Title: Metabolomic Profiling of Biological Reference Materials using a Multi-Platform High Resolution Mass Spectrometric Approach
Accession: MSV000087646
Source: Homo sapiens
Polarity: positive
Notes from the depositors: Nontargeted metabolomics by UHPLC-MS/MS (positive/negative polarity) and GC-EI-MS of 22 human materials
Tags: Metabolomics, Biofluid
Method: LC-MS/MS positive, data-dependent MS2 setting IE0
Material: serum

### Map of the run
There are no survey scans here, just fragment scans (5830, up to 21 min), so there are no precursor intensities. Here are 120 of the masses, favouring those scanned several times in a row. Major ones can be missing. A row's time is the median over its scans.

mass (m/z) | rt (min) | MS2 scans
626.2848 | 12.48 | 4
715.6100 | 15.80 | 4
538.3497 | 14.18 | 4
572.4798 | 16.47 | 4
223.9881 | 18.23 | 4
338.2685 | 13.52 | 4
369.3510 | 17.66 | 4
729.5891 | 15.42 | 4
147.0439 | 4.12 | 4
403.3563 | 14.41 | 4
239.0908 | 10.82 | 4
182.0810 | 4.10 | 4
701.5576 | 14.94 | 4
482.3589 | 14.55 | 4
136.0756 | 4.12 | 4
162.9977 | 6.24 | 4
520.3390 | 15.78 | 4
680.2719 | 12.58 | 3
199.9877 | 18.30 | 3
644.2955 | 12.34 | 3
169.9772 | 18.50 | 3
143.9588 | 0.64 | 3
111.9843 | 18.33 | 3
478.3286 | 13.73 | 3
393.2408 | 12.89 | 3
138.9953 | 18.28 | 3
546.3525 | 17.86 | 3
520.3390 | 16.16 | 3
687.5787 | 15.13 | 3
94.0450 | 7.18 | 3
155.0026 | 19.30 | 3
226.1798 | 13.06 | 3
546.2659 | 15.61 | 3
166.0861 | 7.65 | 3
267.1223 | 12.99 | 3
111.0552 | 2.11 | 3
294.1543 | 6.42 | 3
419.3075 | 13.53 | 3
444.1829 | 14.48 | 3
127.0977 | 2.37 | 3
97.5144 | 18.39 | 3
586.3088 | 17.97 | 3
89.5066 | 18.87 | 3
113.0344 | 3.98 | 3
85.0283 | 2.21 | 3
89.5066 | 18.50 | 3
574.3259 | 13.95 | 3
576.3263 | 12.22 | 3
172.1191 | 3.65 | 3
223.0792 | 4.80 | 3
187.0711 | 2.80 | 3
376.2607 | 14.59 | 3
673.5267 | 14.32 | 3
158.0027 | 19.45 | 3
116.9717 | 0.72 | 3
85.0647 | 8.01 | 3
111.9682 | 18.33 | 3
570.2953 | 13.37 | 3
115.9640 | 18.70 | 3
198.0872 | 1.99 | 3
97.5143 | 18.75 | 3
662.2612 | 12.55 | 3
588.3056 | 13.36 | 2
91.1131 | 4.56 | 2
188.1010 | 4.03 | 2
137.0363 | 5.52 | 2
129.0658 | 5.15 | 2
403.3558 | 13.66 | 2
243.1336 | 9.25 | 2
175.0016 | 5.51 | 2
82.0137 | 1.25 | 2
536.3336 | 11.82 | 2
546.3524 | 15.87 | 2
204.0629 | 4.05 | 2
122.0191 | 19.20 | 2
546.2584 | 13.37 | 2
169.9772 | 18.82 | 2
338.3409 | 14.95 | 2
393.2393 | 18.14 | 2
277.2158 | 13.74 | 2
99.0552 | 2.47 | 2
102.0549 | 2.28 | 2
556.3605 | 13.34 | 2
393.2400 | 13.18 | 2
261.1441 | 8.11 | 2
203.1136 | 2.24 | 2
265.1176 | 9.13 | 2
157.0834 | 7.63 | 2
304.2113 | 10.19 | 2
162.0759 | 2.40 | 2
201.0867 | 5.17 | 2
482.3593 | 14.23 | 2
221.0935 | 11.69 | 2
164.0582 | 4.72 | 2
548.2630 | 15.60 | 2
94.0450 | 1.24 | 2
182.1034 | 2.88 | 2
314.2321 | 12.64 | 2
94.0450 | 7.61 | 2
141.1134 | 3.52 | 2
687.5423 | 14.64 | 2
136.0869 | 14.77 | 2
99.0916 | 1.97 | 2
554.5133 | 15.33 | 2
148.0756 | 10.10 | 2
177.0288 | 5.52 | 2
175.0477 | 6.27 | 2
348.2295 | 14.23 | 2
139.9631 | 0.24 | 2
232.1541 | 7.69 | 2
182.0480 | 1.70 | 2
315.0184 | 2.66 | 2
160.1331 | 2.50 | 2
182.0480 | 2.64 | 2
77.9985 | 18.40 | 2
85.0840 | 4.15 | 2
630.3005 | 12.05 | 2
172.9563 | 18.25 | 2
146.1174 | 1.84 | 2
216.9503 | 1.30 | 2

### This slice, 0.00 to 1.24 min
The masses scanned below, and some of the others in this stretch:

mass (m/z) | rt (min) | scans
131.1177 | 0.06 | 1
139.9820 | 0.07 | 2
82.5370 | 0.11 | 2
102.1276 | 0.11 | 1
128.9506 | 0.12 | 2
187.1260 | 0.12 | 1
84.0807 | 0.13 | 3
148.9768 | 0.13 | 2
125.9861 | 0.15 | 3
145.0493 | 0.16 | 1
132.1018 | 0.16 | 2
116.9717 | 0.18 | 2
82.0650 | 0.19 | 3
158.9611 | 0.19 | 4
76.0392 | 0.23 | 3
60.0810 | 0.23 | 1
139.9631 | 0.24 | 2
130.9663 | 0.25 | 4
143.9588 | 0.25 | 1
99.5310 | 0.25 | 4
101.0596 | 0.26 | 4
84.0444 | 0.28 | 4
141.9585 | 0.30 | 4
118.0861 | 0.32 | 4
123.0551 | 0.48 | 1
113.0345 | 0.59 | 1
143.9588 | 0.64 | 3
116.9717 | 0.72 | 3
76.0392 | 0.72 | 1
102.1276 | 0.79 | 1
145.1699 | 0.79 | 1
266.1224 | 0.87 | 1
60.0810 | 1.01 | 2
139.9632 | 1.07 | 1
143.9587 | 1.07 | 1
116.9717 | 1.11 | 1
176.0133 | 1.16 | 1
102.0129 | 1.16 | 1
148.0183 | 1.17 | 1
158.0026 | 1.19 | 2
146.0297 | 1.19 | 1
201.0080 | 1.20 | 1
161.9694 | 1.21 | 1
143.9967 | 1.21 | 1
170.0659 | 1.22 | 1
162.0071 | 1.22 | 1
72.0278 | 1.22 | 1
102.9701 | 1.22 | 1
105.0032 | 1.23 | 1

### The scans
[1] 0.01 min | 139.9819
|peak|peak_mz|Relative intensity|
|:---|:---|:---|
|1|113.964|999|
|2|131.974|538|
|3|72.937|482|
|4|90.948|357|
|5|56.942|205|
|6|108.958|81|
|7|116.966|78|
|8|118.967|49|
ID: Reads as inorganic or metal-containing ion. (p = 0.80)

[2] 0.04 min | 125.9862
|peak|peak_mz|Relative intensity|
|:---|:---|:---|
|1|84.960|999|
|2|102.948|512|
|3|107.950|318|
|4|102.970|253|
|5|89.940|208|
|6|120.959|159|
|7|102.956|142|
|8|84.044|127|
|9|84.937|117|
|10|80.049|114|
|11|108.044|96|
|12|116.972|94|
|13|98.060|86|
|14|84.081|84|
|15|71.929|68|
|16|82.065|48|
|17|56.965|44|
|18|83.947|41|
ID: Reads as inorganic or metal-containing ion. (p = 0.80)

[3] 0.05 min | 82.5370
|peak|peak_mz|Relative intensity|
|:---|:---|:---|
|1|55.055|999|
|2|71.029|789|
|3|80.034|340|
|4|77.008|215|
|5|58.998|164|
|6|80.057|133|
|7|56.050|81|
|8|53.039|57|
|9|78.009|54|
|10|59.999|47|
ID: Unassigned.

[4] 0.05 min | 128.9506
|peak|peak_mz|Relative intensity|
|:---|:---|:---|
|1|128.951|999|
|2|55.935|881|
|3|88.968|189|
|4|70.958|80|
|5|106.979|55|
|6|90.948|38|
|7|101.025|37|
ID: Reads as inorganic or metal-containing ion. (p = 0.80)

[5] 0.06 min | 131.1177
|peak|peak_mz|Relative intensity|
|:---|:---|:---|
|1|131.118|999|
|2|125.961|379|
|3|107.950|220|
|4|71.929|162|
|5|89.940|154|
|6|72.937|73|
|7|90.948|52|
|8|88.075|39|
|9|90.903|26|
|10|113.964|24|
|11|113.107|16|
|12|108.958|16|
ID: Ion formula C6H15N2O+; adduct and structure open.

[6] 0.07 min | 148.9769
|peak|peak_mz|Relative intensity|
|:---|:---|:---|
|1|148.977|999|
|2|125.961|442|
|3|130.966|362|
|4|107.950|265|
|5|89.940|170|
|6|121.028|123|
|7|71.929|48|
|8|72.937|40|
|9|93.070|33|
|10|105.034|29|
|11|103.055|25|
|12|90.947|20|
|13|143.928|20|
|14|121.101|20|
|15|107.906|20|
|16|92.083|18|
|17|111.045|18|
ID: Reads as inorganic or metal-containing ion. (p = 0.80)

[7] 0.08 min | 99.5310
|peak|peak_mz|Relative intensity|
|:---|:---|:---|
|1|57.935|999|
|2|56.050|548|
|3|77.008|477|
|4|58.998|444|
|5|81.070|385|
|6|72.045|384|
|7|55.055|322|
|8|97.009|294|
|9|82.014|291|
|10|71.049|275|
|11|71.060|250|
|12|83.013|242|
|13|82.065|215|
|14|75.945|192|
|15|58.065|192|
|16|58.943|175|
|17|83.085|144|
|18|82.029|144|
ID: No annotation.

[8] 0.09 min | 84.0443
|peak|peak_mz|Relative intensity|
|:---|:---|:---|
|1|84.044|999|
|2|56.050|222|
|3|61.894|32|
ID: Likely formula C4H5NO ([M+H]+, ion C4H6NO+). (p = 0.86).
Peak formulas, by exact mass: 56.050 = C3H6N+ (CO lost); 84.044 = C4H6NO+ precursor

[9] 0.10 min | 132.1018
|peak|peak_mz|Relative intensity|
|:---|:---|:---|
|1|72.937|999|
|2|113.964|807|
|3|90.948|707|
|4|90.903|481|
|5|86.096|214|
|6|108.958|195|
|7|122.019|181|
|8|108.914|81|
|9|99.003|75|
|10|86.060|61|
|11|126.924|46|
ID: Ion formula C6H14NO2+; adduct and structure open. Much of the strong signal is not assigned to this ion.

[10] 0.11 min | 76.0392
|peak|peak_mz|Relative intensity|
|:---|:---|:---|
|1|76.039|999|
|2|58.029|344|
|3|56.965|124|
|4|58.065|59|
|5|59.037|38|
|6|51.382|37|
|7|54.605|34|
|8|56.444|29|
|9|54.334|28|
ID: Tentatively Glycine, NCC(=O)O or a related isomer (C2H5NO2, [M+H]+). (p = 0.52). Likely class: Carboxylic acids and derivatives.
Peak formulas, by exact mass: 58.029 = C2H4NO+ (H2O lost); 76.039 = C2H6NO2+ precursor
Structure candidates for C2H5NO2 [M+H]+, most likely first: Glycine, NCC(=O)O (0.38); 2-hydroxyacetamide, NC(=O)CO (0.08); Acetohydroxamic acid, CC(=O)NO (0.04); other (0.50)

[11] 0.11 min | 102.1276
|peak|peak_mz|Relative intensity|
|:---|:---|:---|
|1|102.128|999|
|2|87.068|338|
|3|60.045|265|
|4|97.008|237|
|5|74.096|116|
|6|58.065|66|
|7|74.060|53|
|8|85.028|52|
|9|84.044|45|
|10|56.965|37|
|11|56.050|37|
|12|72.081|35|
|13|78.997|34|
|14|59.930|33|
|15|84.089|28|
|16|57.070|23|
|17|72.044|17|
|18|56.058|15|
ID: Likely formula C6H15N ([M+H]+, ion C6H16N+).

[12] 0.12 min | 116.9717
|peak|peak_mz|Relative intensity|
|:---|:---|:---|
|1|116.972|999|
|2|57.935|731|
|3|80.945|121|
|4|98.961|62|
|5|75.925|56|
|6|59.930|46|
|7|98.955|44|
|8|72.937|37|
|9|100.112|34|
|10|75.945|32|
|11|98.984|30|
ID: Reads as inorganic or metal-containing ion. (p = 0.80)

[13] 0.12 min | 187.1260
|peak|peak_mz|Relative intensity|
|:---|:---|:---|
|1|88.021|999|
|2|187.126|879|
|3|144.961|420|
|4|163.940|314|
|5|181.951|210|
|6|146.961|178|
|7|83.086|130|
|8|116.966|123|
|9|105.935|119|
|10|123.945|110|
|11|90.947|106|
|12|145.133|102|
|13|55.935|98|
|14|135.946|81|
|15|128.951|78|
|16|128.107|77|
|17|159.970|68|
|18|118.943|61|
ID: Best ion formula, uncertain: C9H19N2S+. The call may need more than this one scan.

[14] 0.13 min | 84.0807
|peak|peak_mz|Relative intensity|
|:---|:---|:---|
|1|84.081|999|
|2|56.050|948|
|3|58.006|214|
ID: Ion formula C5H10N+; adduct and structure open. This scan alone may not settle the call. (p = 0.98).
Peak formulas, by exact mass: 56.050 = C3H6N+ (C2H4 lost); 84.081 = C5H10N+ precursor
Structure candidates for C5H9N [M+H]+, most likely first: Pentanenitrile, CCCCC#N (0.11); 2-Methylbutyronitrile, CCC(C)C#N (0.05); other (0.84)

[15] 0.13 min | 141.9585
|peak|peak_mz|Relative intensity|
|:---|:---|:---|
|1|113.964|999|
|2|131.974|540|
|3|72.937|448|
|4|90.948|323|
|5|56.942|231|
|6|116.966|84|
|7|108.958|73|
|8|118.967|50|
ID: Reads as inorganic or metal-containing ion. (p = 0.80)

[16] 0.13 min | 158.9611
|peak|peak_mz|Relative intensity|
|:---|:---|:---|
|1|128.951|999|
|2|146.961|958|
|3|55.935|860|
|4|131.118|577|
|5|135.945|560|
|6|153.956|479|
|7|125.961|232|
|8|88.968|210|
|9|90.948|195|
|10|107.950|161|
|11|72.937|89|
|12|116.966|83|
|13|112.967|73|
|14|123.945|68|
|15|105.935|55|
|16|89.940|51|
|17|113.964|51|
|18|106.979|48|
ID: Reads as inorganic or metal-containing ion. (p = 0.80)

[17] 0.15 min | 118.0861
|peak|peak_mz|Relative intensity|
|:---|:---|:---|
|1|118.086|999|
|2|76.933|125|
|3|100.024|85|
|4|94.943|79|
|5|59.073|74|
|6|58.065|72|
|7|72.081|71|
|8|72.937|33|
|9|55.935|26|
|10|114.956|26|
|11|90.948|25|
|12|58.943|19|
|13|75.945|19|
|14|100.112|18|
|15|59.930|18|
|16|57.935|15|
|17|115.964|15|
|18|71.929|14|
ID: Ion formula C5H12NO2+; adduct and structure open.

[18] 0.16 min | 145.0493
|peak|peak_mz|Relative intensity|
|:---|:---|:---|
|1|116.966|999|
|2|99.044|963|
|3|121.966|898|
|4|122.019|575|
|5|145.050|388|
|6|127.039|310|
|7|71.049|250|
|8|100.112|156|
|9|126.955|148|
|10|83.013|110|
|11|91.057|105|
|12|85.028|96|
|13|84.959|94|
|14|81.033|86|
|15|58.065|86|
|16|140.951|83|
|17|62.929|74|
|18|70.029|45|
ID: Ion formula C6H9O4+; adduct and structure open. Much of the strong signal is not assigned to this ion.

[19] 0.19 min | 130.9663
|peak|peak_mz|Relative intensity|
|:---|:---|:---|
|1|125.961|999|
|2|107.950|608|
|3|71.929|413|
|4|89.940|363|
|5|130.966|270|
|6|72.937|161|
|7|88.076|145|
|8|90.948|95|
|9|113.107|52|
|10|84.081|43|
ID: Reads as inorganic or metal-containing ion. (p = 0.80)

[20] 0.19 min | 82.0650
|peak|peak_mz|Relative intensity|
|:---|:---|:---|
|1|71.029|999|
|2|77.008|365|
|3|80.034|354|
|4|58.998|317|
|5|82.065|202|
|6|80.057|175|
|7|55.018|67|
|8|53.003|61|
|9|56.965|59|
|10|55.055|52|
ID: Ion formula C5H8N+; adduct and structure open. This ion alone may not settle the call. Much of the strong signal is not assigned to this ion.

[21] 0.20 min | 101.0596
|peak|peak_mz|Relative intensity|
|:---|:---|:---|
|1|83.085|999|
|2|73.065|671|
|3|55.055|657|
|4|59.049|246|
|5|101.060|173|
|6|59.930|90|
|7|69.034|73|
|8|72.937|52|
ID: Likely formula C5H8O2 ([M+H]+, ion C5H9O2+). (p = 0.99).
Peak formulas, by exact mass: 55.055 = C4H7+ (CH2O2 lost); 59.049 = C3H7O+ (C2H2O lost); 69.034 = C4H5O+ (CH4O lost); 73.065 = C4H9O+ (CO lost); 101.060 = C5H9O2+ precursor
Structure candidates for C5H8O2 [M+H]+, most likely first: Methyl methacrylate, C=C(C)C(=O)OC (0.20); Tiglic acid, CC=C(C)C(=O)O (0.05); other (0.75)

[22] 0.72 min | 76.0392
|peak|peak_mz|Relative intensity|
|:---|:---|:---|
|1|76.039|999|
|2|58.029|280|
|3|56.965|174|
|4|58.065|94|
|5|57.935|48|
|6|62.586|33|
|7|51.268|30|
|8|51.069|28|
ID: Tentatively Glycine, NCC(=O)O or a related isomer (C2H5NO2, [M+H]+).

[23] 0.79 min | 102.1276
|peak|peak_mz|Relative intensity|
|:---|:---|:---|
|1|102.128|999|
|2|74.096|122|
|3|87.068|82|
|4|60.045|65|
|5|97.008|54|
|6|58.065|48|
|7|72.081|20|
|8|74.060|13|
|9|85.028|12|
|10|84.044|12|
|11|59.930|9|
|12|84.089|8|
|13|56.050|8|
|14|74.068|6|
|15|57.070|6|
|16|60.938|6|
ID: Likely formula C6H15N ([M+H]+, ion C6H16N+).

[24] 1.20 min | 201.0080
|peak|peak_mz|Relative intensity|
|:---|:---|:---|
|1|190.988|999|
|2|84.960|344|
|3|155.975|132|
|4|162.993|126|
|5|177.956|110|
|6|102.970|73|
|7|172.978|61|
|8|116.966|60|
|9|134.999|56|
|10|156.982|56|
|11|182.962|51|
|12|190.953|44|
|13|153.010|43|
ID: Reads as inorganic or metal-containing ion. (p = 0.65)

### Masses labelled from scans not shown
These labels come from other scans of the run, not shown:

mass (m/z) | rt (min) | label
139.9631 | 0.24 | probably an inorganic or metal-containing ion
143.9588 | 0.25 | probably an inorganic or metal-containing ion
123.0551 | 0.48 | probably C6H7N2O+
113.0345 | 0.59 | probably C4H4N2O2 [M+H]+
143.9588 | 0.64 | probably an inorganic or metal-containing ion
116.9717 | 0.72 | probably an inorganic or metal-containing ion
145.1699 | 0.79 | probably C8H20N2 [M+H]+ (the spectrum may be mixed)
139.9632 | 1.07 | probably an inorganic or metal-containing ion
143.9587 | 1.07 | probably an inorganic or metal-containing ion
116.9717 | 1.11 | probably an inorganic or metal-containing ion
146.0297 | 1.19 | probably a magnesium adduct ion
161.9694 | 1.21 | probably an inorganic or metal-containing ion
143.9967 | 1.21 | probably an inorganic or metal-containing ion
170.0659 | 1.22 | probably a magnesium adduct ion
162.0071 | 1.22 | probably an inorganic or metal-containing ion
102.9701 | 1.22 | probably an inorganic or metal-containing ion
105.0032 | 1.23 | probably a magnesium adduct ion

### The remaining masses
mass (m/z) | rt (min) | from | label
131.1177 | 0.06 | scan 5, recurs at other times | probably C6H15N2O+ (perhaps background, or a peak's tail)
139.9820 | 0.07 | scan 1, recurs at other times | probably an inorganic or metal-containing ion (perhaps background, or a peak's tail)
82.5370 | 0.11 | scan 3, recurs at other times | unknown (perhaps background, or a peak's tail)
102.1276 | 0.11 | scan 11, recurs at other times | probably C6H15N [M+H]+ (perhaps background, or a peak's tail)
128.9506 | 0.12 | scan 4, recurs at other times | probably an inorganic or metal-containing ion (perhaps background, or a peak's tail)
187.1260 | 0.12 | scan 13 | tentatively C9H19N2S+
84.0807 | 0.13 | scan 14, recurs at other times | probably C5H10N+ (perhaps background, or a peak's tail)
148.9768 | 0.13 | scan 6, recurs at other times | probably an inorganic or metal-containing ion (perhaps background, or a peak's tail)
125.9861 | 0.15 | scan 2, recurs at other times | probably an inorganic or metal-containing ion (perhaps background, or a peak's tail)
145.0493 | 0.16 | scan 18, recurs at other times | probably C6H9O4+ (the spectrum may be mixed) (perhaps background, or a peak's tail)
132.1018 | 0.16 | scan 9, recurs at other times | probably C6H14NO2+ (the spectrum may be mixed) (perhaps background, or a peak's tail)
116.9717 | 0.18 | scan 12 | probably an inorganic or metal-containing ion
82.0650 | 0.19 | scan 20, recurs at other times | probably C5H8N+ (the spectrum may be mixed) (perhaps background, or a peak's tail)
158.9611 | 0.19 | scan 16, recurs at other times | probably an inorganic or metal-containing ion (perhaps background, or a peak's tail)
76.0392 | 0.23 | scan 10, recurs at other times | tentatively Glycine or an isomer, C2H5NO2 [M+H]+ (perhaps background, or a peak's tail)
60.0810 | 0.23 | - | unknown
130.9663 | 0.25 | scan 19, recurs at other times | probably an inorganic or metal-containing ion (perhaps background, or a peak's tail)
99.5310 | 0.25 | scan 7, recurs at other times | unknown (perhaps background, or a peak's tail)
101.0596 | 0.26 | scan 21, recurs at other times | probably C5H8O2 [M+H]+ (perhaps background, or a peak's tail)
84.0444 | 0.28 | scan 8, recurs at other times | probably C4H5NO [M+H]+ (perhaps background, or a peak's tail)
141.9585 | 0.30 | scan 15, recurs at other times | probably an inorganic or metal-containing ion (perhaps background, or a peak's tail)
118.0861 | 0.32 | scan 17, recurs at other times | probably C5H12NO2+ (perhaps background, or a peak's tail)
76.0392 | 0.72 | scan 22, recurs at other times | tentatively Glycine or an isomer, C2H5NO2 [M+H]+ (perhaps background, or a peak's tail)
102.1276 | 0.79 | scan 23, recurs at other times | probably C6H15N [M+H]+ (perhaps background, or a peak's tail)
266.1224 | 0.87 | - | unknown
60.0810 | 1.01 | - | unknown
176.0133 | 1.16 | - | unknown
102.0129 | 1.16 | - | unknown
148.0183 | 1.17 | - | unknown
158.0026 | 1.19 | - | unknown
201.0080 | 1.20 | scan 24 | probably an inorganic or metal-containing ion
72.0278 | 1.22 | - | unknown